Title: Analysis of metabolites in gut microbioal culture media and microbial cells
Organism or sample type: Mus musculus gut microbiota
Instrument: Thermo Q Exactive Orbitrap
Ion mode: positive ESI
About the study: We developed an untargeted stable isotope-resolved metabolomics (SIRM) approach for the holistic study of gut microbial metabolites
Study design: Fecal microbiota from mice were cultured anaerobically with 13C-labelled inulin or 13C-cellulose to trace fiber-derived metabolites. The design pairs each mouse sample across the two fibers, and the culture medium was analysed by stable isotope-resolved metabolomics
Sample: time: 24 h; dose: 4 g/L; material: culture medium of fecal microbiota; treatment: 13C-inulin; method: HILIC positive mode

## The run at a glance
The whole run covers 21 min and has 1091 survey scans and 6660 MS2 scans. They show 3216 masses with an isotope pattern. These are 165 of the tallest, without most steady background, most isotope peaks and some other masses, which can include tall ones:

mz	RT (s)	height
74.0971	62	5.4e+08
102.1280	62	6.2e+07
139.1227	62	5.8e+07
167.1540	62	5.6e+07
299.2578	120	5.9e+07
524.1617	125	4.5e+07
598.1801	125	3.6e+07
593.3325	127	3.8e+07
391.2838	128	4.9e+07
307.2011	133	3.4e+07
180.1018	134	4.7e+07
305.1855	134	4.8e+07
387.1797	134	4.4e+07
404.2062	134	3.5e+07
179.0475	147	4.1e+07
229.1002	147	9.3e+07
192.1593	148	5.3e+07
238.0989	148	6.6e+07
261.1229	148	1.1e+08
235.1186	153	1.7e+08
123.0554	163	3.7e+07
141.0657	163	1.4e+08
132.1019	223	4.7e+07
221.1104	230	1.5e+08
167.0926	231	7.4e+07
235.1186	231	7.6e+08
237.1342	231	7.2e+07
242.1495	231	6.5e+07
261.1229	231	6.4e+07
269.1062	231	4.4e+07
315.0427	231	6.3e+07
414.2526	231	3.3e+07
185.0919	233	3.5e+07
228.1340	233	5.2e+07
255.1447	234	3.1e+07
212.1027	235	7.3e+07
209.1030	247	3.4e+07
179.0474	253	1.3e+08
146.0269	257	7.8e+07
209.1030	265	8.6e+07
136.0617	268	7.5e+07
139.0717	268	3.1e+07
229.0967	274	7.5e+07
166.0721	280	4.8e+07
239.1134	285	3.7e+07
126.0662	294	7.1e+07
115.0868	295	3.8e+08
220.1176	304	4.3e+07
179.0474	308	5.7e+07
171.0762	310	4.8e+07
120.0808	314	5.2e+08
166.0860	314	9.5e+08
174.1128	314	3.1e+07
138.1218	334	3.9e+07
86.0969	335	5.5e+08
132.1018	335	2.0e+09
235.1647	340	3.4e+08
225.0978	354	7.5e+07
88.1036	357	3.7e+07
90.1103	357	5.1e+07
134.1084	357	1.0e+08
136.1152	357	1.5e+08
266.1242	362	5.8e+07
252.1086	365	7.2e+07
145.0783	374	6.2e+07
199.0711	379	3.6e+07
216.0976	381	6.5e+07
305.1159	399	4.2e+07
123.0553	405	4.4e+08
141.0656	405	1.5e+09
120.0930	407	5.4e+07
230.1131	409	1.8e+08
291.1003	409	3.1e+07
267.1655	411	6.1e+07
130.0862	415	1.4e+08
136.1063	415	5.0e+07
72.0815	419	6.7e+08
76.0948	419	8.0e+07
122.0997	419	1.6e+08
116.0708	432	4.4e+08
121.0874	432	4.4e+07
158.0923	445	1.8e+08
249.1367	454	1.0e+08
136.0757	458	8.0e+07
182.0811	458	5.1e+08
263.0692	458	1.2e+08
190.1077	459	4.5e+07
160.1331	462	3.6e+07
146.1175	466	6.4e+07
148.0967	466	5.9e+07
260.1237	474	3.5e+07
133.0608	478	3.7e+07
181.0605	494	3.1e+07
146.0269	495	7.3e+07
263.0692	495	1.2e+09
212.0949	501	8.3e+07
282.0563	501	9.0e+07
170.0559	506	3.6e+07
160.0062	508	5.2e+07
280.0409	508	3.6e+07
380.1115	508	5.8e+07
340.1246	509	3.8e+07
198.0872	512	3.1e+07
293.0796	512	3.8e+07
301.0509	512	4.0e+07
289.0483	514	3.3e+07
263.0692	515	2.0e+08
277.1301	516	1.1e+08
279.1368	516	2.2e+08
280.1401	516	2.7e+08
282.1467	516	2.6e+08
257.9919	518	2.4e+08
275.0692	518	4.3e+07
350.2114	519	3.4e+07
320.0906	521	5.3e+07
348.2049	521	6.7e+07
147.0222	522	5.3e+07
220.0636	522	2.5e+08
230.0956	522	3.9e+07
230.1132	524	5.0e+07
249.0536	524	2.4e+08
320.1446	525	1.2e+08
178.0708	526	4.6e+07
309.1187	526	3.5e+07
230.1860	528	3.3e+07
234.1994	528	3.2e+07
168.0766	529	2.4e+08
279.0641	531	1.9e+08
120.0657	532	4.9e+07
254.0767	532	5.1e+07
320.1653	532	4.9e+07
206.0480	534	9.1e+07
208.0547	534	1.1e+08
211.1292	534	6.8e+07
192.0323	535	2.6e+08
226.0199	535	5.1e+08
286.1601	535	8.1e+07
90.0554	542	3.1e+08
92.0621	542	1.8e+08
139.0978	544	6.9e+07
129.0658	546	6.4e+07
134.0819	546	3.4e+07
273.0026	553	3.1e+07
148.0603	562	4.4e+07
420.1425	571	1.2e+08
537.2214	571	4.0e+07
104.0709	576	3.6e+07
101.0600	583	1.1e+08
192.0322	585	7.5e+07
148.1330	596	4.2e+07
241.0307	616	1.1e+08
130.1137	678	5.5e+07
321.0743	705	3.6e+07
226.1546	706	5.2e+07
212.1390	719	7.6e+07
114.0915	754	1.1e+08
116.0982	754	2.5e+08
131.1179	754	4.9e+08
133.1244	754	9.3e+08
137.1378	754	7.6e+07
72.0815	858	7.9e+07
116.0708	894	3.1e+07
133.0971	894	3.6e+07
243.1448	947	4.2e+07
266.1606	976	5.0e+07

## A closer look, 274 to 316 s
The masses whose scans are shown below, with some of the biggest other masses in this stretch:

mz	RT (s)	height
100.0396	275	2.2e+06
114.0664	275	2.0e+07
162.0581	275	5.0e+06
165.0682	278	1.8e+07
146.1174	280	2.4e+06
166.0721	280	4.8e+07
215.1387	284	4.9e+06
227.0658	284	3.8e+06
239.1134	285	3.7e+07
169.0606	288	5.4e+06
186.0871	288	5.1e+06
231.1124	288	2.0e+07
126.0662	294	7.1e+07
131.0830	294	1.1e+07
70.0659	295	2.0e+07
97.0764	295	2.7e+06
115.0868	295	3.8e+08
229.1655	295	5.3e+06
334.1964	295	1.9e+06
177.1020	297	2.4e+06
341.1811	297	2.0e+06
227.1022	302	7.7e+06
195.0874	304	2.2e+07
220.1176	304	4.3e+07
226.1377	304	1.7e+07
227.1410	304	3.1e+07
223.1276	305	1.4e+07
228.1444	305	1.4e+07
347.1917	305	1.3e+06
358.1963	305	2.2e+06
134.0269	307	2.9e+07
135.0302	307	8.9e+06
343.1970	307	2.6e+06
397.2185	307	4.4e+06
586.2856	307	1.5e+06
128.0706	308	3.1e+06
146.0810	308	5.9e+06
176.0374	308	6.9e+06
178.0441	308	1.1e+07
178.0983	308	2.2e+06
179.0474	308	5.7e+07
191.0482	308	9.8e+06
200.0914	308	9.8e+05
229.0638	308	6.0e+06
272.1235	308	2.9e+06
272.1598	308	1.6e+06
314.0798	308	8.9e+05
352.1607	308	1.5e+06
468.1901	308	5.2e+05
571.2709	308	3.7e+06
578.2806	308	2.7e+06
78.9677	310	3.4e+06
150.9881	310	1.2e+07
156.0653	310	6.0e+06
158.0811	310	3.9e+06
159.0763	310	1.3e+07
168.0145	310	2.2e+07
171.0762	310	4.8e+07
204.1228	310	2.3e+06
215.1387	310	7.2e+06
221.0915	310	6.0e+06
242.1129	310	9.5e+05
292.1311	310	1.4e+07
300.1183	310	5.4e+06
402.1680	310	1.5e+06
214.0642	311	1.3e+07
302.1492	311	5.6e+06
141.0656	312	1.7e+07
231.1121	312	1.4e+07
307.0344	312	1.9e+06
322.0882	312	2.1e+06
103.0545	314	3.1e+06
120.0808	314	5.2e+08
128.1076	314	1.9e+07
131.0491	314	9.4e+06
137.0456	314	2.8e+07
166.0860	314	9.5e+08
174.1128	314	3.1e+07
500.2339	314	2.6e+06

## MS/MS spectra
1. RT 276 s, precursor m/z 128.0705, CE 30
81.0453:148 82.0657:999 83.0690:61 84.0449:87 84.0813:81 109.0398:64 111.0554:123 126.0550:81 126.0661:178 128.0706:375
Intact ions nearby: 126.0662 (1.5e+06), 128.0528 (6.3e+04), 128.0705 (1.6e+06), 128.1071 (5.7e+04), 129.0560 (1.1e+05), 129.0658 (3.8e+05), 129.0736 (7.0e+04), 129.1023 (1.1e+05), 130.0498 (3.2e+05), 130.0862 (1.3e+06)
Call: Ion formula C6H10NO2+; adduct and structure open.
Peak assignments: m/z 128.0706 precursor | m/z 84.0813 C5H10N+ (loss of CO2) | m/z 84.0449 C4H6NO+ (loss of C2H4O) | m/z 82.0657 C5H8N+ (loss of CH2O2)

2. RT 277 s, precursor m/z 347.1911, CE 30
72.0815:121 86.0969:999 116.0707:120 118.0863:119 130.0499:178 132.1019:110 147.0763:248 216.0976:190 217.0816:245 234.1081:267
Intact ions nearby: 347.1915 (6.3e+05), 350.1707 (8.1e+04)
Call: Tentatively Ile-Ser-Gln, CCC(C)C(N)C(=O)NC(CO)C(=O)NC(CCC(N)=O)C(=O)O or a related isomer (C14H26N4O6, [M+H]+). Class: Polypeptides.
Peak assignments: m/z 234.1081 C8H16N3O5+ (loss of C6H11NO) | m/z 217.0816 C8H13N2O5+ (loss of C6H14N2O) | m/z 216.0976 C8H14N3O4+ (loss of C6H13NO2) | m/z 147.0763 C5H11N2O3+ | m/z 132.1019 C6H14NO2+ | m/z 130.0499 C5H8NO3+ | m/z 118.0863 C5H12NO2+ | m/z 116.0707 C5H10NO2+ | m/z 86.0969 C5H12N+ | m/z 72.0815 C4H10N+
Possible structures for C14H26N4O6 [M+H]+ (probability): Ile-Ser-Gln, CCC(C)C(N)C(=O)NC(CO)C(=O)NC(CCC(N)=O)C(=O)O, p=0.26 | other, p=0.74

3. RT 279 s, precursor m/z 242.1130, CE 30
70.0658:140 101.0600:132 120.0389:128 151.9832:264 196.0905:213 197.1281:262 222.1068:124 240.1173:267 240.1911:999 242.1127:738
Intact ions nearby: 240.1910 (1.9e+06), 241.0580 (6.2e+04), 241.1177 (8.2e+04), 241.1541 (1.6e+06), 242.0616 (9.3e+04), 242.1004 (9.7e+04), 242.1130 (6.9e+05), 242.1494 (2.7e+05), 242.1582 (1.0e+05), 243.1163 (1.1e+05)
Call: Neutral losses: HF to 222.1068. Fragments with one fitting formula: 101.0600 C5H9O2+, 70.0658 C4H8N+.

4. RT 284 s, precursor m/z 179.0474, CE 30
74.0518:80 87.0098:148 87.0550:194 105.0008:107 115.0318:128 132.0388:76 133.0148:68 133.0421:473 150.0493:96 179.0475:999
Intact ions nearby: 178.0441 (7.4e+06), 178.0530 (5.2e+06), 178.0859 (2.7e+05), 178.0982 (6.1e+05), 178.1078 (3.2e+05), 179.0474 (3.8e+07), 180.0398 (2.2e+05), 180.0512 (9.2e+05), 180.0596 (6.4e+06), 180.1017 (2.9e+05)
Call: Neutral losses: CH2O2 to 133.0421, CH2O2 + H2O to 115.0318. Fragments with one fitting formula: 87.0550 C3H7N2O+.

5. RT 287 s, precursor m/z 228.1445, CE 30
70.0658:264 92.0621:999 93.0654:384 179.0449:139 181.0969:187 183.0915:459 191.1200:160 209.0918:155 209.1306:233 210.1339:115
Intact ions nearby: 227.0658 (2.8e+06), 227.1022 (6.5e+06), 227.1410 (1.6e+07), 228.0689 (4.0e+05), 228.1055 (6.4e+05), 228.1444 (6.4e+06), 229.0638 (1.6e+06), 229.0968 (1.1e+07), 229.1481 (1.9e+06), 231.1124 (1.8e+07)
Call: No annotation.

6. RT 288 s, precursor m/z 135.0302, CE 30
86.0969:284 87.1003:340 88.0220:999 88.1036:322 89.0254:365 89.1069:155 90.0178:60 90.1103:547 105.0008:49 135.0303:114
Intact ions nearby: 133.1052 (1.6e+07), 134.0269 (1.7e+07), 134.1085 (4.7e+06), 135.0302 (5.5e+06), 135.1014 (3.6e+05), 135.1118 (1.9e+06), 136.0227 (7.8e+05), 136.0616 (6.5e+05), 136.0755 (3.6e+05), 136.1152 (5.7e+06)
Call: Ion formula C4H8NO2S+; adduct and structure open. What was isolated is the M+1 isotope of that ion.

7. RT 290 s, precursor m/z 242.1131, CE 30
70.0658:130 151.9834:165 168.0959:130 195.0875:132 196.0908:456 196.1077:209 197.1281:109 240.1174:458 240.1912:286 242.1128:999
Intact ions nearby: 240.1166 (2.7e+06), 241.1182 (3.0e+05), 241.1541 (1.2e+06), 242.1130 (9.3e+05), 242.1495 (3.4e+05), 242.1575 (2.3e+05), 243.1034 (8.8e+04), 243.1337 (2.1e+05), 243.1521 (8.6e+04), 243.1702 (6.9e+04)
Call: Neutral losses: CH2O2 to 196.1077. Fragments with one fitting formula: 70.0658 C4H8N+.

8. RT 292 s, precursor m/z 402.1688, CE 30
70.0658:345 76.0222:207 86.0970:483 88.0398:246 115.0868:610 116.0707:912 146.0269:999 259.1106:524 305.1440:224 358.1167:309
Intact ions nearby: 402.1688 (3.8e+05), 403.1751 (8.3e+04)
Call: Fragments with one fitting formula: 116.0707 C5H10NO2+, 115.0868 C5H11N2O+, 88.0398 C3H6NO2+, 86.0970 C5H12N+, 70.0658 C4H8N+. Ranked ion formulas (unconfirmed): C17H28N3O6S+, score 0.32.

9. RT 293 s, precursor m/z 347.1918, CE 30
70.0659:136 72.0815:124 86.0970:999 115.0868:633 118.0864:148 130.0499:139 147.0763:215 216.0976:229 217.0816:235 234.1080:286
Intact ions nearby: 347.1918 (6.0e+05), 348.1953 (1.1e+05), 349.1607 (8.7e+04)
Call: Ion formula probably C14H27N4O6+. This ion alone may not settle the call.
Peak assignments: m/z 234.1080 C8H16N3O5+ (loss of C6H11NO) | m/z 217.0816 C8H13N2O5+ (loss of C6H14N2O) | m/z 216.0976 C8H14N3O4+ (loss of C6H13NO2) | m/z 147.0763 C5H11N2O3+ | m/z 130.0499 C5H8NO3+ | m/z 118.0864 C5H12NO2+ | m/z 115.0868 C5H11N2O+ | m/z 86.0970 C5H12N+ | m/z 72.0815 C4H10N+ | m/z 70.0659 C4H8N+

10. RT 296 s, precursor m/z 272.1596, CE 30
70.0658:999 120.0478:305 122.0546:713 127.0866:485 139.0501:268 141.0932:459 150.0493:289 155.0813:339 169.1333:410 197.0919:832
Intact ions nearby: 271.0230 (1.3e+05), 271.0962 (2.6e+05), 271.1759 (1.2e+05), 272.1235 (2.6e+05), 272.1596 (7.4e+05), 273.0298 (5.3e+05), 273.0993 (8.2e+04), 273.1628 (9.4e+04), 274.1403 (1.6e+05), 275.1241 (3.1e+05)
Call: Likely formula C12H21N3O4 ([M+H]+, ion C12H22N3O4+).
Peak assignments: m/z 197.0919 C9H13N2O3+ (loss of C3H9NO) | m/z 169.1333 C9H17N2O+ (loss of C3H5NO3) | m/z 155.0813 C7H11N2O2+ (loss of C5H11NO2) | m/z 139.0501 C6H7N2O2+ (loss of C6H15NO2) | m/z 127.0866 C6H11N2O+ (loss of C6H11NO3) | m/z 70.0658 C4H8N+
Possible structures for C12H21N3O4 [M+H]+ (probability): Pro-Gly-Val, CC(C)C(NC(=O)CNC(=O)C1CCCN1)C(=O)O, p=0.10 | other, p=0.90

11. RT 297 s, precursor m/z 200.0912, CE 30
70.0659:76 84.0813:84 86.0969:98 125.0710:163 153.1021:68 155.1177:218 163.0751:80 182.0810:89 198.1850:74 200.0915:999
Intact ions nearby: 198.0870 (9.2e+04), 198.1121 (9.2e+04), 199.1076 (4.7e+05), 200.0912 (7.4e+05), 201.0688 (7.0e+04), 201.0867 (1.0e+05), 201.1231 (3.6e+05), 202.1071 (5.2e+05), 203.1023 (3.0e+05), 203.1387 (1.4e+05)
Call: Ion formula probably C9H14NO4+. This ion alone may not settle the call.

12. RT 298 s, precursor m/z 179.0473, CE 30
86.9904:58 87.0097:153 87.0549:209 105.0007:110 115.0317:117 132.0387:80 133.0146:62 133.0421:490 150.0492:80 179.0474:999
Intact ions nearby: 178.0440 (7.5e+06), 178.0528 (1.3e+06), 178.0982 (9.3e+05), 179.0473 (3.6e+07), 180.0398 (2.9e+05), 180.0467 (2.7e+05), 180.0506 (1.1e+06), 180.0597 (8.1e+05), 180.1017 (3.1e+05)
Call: Neutral losses: CH2O2 to 133.0421, CH2O2 + H2O to 115.0317. Fragments with one fitting formula: 87.0549 C3H7N2O+.

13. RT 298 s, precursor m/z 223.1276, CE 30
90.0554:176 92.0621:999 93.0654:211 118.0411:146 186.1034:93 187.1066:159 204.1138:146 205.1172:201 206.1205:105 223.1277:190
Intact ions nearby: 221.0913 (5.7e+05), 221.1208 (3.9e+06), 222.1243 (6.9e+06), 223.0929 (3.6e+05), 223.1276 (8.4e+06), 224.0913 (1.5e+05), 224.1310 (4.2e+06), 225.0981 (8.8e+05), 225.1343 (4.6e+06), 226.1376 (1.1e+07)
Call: Neutral losses: H2O to 205.1172, 2 H2O to 187.1066. Fragments with one fitting formula: 90.0554 C3H8NO2+.

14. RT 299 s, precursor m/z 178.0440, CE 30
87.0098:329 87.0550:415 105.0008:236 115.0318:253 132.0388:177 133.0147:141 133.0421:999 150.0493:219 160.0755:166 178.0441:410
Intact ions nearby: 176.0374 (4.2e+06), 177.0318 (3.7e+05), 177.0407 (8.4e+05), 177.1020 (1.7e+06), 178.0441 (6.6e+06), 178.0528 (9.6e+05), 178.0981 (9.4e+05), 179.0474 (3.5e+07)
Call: Neutral losses: CO to 150.0493, CH2O2 to 132.0388.

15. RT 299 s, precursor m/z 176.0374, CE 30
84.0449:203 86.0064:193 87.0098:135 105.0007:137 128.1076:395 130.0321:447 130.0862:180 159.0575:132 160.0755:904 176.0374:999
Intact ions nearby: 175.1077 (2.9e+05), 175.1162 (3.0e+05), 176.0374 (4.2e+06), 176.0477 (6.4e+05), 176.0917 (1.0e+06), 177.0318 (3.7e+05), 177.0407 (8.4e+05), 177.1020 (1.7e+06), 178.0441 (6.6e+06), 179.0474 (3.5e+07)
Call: Neutral losses: CH2O2 to 130.0321. Fragments with one fitting formula: 84.0449 C4H6NO+.

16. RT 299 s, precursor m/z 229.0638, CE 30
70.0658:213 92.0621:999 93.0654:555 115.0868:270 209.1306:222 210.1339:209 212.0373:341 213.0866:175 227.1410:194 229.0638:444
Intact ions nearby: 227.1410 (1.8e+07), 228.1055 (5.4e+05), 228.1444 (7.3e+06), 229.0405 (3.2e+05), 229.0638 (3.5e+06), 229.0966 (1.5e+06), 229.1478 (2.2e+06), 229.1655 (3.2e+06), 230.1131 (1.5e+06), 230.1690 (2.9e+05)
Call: Ion formula probably C9H13N2O3S+. This spectrum alone may not be enough to confirm it. The spectrum may be mixed.
Peak assignments: m/z 229.0638 precursor | m/z 212.0373 C9H10NO3S+ (loss of NH3) | m/z 115.0868 C5H11N2O+ (loss of C4H2O2S) | m/z 93.0654 C2H9N2O2+ (loss of C7H4OS) | m/z 92.0621 C7H8+• | m/z 70.0658 C4H8N+ (loss of C5H5NO3S)

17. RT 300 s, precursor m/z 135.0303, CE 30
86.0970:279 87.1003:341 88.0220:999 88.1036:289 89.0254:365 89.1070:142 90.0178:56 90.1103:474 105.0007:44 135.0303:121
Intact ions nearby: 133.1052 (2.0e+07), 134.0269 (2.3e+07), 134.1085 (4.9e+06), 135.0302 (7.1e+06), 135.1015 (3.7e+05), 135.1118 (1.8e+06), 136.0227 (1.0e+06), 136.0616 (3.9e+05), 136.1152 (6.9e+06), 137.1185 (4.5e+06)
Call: Ion formula C4H8NO2S+; adduct and structure open. What was isolated is the M+1 isotope of that ion.

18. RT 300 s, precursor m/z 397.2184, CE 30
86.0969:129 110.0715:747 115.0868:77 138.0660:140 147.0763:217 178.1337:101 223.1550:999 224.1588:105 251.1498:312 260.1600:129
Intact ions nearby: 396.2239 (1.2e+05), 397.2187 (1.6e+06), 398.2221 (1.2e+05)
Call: Tentatively CC(C)CC(NC(=O)C(N)Cc1cnc[nH]1)C(=O)NC(CCC(N)=O)C(=O)O or a related isomer (C17H28N6O5, [M+H]+).
Peak assignments: m/z 260.1600 C11H22N3O4+ (loss of C6H7N3O) | m/z 251.1498 C12H19N4O2+ (loss of C5H10N2O3) | m/z 178.1337 C10H16N3+ | m/z 147.0763 C5H11N2O3+ | m/z 138.0660 C6H8N3O+ | m/z 115.0868 C5H11N2O+ | m/z 110.0715 C5H8N3+ | m/z 86.0969 C5H12N+
Possible structures for C17H28N6O5 [M+H]+ (probability): CC(C)CC(NC(=O)C(N)Cc1cnc[nH]1)C(=O)NC(CCC(N)=O)C(=O)O, p=0.10 | CCC(C)C(NC(=O)C(N)Cc1cnc[nH]1)C(=O)NC(CCC(N)=O)C(=O)O, p=0.04 | other, p=0.86

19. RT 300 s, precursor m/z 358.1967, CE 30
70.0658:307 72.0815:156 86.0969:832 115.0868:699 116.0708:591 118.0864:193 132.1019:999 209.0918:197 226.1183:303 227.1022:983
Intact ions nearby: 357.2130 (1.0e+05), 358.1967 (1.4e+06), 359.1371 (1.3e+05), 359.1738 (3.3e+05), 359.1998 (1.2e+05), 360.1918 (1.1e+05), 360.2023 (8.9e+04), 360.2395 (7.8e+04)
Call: Likely formula C16H27N3O6 ([M+H]+, ion C16H28N3O6+).
Peak assignments: m/z 227.1022 C10H15N2O4+ (loss of C6H13NO2) | m/z 226.1183 C10H16N3O3+ (loss of C6H12O3) | m/z 209.0918 C10H13N2O3+ (loss of C6H15NO3) | m/z 132.1019 C6H14NO2+ | m/z 118.0864 C5H12NO2+ | m/z 116.0708 C5H10NO2+ | m/z 115.0868 C5H11N2O+ | m/z 86.0969 C5H12N+ | m/z 72.0815 C4H10N+ | m/z 70.0658 C4H8N+

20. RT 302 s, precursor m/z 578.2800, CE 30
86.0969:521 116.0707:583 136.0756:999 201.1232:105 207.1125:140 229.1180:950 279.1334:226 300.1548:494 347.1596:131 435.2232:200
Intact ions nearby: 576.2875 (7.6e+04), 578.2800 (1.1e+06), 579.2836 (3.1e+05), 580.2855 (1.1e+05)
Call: Tentatively CC(C)CC(NC(=O)C(CC(=O)O)NC(=O)C(N)Cc1ccc(O)cc1)C(=O)NC(C)C(=O)N1CCCC1C(=O)O or a related isomer (C27H39N5O9, [M+H]+).
Peak assignments: m/z 435.2232 C21H31N4O6+ (loss of C6H9NO3) | m/z 347.1596 C18H23N2O5+ | m/z 300.1548 C13H22N3O5+ | m/z 229.1180 C10H17N2O4+ | m/z 207.1125 C11H15N2O2+ | m/z 201.1232 C9H17N2O3+ | m/z 136.0756 C8H10NO+ | m/z 116.0707 C5H10NO2+ | m/z 86.0969 C5H12N+

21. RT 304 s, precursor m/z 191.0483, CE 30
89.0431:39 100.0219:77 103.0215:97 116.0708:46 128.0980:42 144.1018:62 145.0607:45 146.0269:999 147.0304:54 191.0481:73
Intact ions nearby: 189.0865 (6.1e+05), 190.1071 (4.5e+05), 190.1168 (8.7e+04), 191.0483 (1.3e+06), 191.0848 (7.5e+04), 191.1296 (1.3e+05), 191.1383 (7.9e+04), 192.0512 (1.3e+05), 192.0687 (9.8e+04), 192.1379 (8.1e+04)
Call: Likely formula C6H10N2O3S ([M+H]+, ion C6H11N2O3S+). Class: Carboxylic acids and derivatives.
Peak assignments: m/z 191.0481 precursor | m/z 146.0269 C5H8NO2S+ (loss of CH3NO) | m/z 145.0607 C5H9N2O3+ (loss of CH2S) | m/z 116.0708 C5H10NO2+ (loss of CHNOS) | m/z 103.0215 C4H7OS+ (loss of C2H4N2O2) | m/z 100.0219 C4H6NS+ (loss of C2H5NO3)

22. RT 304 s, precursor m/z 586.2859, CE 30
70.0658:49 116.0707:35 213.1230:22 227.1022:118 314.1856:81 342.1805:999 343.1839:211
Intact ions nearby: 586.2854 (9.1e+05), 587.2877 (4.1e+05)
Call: Ion formula probably C29H40N5O8+.
Peak assignments: m/z 342.1805 C19H24N3O3+ | m/z 314.1856 C18H24N3O2+ | m/z 227.1022 C10H15N2O4+ | m/z 70.0658 C4H8N+

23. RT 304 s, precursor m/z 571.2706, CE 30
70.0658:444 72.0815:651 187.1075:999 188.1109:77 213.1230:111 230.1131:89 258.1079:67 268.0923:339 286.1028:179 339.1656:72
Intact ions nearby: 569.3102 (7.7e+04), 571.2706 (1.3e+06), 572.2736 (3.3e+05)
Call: Ion formula probably C24H39N6O10+.
Peak assignments: m/z 268.0923 C11H14N3O5+ | m/z 230.1131 C9H16N3O4+ | m/z 213.1230 C10H17N2O3+ | m/z 187.1075 C8H15N2O3+ | m/z 72.0815 C4H10N+ | m/z 70.0658 C4H8N+

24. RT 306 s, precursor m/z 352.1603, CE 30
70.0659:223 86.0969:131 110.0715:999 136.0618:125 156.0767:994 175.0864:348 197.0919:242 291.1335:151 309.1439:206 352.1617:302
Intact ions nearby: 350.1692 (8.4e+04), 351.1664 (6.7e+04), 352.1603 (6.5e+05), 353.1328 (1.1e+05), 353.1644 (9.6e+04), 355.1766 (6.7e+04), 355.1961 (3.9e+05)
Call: Ranked ion formulas (unconfirmed): C15H22N5O5+, score 0.54. Top candidate: [M+H]+ of C15H21N5O5. If C15H22N5O5+: fragments: 197.0919 C9H13N2O3+, 175.0864 C10H11N2O+, 156.0767 C6H10N3O2+, 136.0618 C5H6N5+, 110.0715 C5H8N3+, 86.0969 C5H12N+, 70.0659 C4H8N+.

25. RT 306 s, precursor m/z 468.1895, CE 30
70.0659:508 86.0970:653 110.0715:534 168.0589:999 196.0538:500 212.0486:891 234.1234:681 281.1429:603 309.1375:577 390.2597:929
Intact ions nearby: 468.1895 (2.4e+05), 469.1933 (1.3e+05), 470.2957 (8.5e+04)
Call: Fragments with one fitting formula: 110.0715 C5H8N3+, 86.0970 C5H12N+.

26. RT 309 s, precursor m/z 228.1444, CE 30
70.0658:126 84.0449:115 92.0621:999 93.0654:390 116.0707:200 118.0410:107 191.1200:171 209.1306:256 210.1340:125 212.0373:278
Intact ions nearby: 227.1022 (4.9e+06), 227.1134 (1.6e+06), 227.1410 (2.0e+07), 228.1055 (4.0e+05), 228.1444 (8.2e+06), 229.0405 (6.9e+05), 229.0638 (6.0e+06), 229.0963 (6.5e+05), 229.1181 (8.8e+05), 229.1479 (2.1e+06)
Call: Not annotated.

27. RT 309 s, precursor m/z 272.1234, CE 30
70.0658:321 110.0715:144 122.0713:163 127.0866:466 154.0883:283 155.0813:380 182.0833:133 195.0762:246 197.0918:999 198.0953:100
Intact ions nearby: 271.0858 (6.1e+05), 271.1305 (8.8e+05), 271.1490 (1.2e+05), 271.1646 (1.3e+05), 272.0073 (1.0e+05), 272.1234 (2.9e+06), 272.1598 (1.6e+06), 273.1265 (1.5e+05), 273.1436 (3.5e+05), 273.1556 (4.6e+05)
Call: Ion formula probably C11H18N3O5+.
Peak assignments: m/z 197.0918 C9H13N2O3+ (loss of C2H5NO2) | m/z 195.0762 C9H11N2O3+ (loss of C2H7NO2) | m/z 155.0813 C7H11N2O2+ (loss of C4H7NO3) | m/z 127.0866 C6H11N2O+ (loss of C5H7NO4) | m/z 122.0713 C6H8N3+ (loss of C5H10O5) | m/z 110.0715 C5H8N3+ (loss of C6H10O5) | m/z 70.0658 C4H8N+

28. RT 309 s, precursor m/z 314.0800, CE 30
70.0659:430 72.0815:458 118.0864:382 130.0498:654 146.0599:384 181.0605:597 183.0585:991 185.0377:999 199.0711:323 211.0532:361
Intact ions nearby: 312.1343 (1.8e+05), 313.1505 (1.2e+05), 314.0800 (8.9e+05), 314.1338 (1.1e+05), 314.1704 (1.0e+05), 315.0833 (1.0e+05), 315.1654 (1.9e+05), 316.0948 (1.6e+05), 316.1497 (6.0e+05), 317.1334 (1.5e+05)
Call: Neutral losses: C5H7NO3 to 185.0377. Fragments with one fitting formula: 130.0498 C5H8NO3+, 118.0864 C5H12NO2+, 72.0815 C4H10N+, 70.0659 C4H8N+.

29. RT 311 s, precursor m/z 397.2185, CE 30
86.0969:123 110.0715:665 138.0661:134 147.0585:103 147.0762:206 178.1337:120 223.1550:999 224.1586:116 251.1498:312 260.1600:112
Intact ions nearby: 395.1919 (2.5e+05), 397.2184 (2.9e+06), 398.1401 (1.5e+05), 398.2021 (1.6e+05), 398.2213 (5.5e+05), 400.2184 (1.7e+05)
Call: Tentatively CC(C)CC(NC(=O)C(N)Cc1cnc[nH]1)C(=O)NC(CCC(N)=O)C(=O)O or a related isomer (C17H28N6O5, [M+H]+). Class: Polypeptides.
Peak assignments: m/z 260.1600 C11H22N3O4+ (loss of C6H7N3O) | m/z 251.1498 C12H19N4O2+ (loss of C5H10N2O3) | m/z 178.1337 C10H16N3+ | m/z 147.0762 C5H11N2O3+ | m/z 138.0661 C6H8N3O+ | m/z 110.0715 C5H8N3+ | m/z 86.0969 C5H12N+
Possible structures for C17H28N6O5 [M+H]+ (probability): CC(C)CC(NC(=O)C(N)Cc1cnc[nH]1)C(=O)NC(CCC(N)=O)C(=O)O, p=0.10 | CCC(C)C(NC(=O)C(N)Cc1cnc[nH]1)C(=O)NC(CCC(N)=O)C(=O)O, p=0.04 | other, p=0.86

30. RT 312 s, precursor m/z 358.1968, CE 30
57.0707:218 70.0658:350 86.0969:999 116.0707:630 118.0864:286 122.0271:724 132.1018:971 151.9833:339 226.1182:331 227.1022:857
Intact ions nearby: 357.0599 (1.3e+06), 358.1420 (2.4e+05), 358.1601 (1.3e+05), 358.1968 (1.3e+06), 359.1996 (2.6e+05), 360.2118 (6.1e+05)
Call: Likely formula C16H27N3O6 ([M+H]+, ion C16H28N3O6+).
Peak assignments: m/z 227.1022 C10H15N2O4+ (loss of C6H13NO2) | m/z 226.1182 C10H16N3O3+ (loss of C6H12O3) | m/z 132.1018 C6H14NO2+ | m/z 118.0864 C5H12NO2+ | m/z 116.0707 C5H10NO2+ | m/z 86.0969 C5H12N+ | m/z 70.0658 C4H8N+ | m/z 57.0707 C4H9+

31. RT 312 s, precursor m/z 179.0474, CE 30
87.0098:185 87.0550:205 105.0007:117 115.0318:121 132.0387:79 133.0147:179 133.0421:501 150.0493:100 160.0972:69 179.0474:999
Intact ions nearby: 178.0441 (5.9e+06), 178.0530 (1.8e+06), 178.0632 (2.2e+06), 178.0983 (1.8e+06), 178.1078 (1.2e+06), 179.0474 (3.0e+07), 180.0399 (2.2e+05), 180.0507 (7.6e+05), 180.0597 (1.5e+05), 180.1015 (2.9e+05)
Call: Neutral losses: CH2O2 to 133.0421, CH2O2 + H2O to 115.0318. Fragments with one fitting formula: 87.0550 C3H7N2O+.

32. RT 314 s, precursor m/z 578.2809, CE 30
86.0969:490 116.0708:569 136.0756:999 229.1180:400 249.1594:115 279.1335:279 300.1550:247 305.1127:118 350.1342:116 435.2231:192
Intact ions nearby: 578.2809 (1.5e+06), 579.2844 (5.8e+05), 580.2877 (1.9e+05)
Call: Tentatively CC(C)CC(NC(=O)C(CC(=O)O)NC(=O)C(N)Cc1ccc(O)cc1)C(=O)NC(C)C(=O)N1CCCC1C(=O)O or a related isomer (C27H39N5O9, [M+H]+). Class: Polypeptides.
Peak assignments: m/z 435.2231 C21H31N4O6+ (loss of C6H9NO3) | m/z 350.1342 C16H20N3O6+ | m/z 305.1127 C15H17N2O5+ | m/z 300.1550 C13H22N3O5+ | m/z 279.1335 C14H19N2O4+ | m/z 249.1594 C14H21N2O2+ | m/z 229.1180 C10H17N2O4+ | m/z 136.0756 C8H10NO+ | m/z 116.0708 C5H10NO2+ | m/z 86.0969 C5H12N+

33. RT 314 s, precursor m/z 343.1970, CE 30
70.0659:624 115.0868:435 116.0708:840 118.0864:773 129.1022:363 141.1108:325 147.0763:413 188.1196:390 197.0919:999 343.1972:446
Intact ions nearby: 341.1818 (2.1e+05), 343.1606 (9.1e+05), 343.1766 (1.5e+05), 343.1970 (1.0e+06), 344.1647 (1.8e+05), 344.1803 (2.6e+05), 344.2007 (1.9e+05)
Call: Ion formula probably C15H27N4O5+. The spectrum may be mixed.
Peak assignments: m/z 343.1972 precursor | m/z 197.0919 C9H13N2O3+ (loss of C6H14N2O2) | m/z 188.1196 C13H16O+• | m/z 147.0763 C5H11N2O3+ (loss of C10H16N2O2) | m/z 129.1022 C6H13N2O+ | m/z 118.0864 C5H12NO2+ | m/z 116.0708 C5H10NO2+ | m/z 115.0868 C5H11N2O+ | m/z 70.0659 C4H8N+
Possible structures for C15H26N4O5 [M+H]+ (probability): Val-Gln-Pro, CC(C)C(N)C(=O)NC(CCC(N)=O)C(=O)N1CCCC1C(=O)O, p=0.08 | Gln-Val-Pro, CC(C)C(NC(=O)C(N)CCC(N)=O)C(=O)N1CCCC1C(=O)O, p=0.04 | other, p=0.88

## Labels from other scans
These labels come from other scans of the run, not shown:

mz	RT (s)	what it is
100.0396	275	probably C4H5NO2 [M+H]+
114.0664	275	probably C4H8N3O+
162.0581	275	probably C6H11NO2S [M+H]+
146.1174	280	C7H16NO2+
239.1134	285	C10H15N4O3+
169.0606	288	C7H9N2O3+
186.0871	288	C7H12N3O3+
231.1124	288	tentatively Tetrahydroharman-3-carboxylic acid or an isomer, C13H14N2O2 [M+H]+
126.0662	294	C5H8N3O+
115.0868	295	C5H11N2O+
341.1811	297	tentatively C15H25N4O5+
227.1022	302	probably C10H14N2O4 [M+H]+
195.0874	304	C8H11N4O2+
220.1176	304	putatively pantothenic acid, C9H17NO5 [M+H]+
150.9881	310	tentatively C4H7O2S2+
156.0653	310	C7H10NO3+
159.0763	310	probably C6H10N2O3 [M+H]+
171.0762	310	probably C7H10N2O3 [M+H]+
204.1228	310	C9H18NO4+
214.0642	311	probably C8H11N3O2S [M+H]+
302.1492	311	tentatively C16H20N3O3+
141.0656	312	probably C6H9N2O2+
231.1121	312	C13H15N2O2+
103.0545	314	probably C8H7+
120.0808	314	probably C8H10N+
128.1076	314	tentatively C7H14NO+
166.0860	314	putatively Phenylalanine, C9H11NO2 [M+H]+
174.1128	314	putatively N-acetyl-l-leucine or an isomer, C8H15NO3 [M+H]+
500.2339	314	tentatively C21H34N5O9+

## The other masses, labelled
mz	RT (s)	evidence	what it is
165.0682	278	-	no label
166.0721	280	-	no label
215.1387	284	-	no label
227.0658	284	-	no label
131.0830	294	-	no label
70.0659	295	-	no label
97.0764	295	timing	probably [M+H-H2O]+ of the molecule that gives 115.0868 (C5H10N2O)
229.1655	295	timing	probably [2M+H]+ of the molecule that gives 115.0868 (C5H10N2O)
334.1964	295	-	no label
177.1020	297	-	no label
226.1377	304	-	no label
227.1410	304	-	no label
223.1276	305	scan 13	no label
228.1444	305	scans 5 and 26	no label
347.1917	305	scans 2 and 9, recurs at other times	tentatively Ile-Ser-Gln or an isomer, C14H26N4O6 [M+H]+ (perhaps background, or a peak's tail)
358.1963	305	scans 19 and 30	probably C16H27N3O6 [M+H]+
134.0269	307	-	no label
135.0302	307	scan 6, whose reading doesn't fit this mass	no label
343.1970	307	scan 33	tentatively C15H27N4O5+ (the spectrum may be mixed)
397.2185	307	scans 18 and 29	tentatively CC(C)CC(NC(=O)C(N)Cc1cnc[nH]1)C(=O)NC(CCC(N)=O)C(=O)O or an isomer, C17H28N6O5 [M+H]+
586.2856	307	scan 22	tentatively C29H40N5O8+
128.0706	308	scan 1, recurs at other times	C6H10NO2+ (perhaps background, or a peak's tail)
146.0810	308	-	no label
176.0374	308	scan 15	no label
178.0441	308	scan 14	no label
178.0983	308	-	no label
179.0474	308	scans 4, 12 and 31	no label
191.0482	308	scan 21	probably C6H10N2O3S [M+H]+
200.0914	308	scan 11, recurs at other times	tentatively C9H14NO4+ (perhaps background, or a peak's tail)
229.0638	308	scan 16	tentatively C9H13N2O3S+ (the spectrum may be mixed)
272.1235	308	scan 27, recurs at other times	tentatively C11H18N3O5+ (perhaps background, or a peak's tail)
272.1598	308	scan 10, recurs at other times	probably C12H21N3O4 [M+H]+ (perhaps background, or a peak's tail)
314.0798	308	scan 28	no label
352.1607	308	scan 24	no label
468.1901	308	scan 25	no label
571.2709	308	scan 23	tentatively C24H39N6O10+
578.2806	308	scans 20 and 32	tentatively CC(C)CC(NC(=O)C(CC(=O)O)NC(=O)C(N)Cc1ccc(O)cc1)C(=O)NC(C)C(=O)N1CCCC1C(=O)O or an isomer, C27H39N5O9 [M+H]+
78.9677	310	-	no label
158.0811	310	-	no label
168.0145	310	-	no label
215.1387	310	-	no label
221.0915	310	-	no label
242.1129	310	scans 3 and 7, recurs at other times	no label (perhaps background, or a peak's tail)
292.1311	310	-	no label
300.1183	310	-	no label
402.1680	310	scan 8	no label
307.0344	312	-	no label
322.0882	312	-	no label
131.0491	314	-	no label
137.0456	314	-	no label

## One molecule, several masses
- At 295 s, 3 masses probably come from one molecule, C5H10N2O: 115.0868 [M+H]+, 97.0764 [M+H-H2O]+ and 229.1655 [2M+H]+.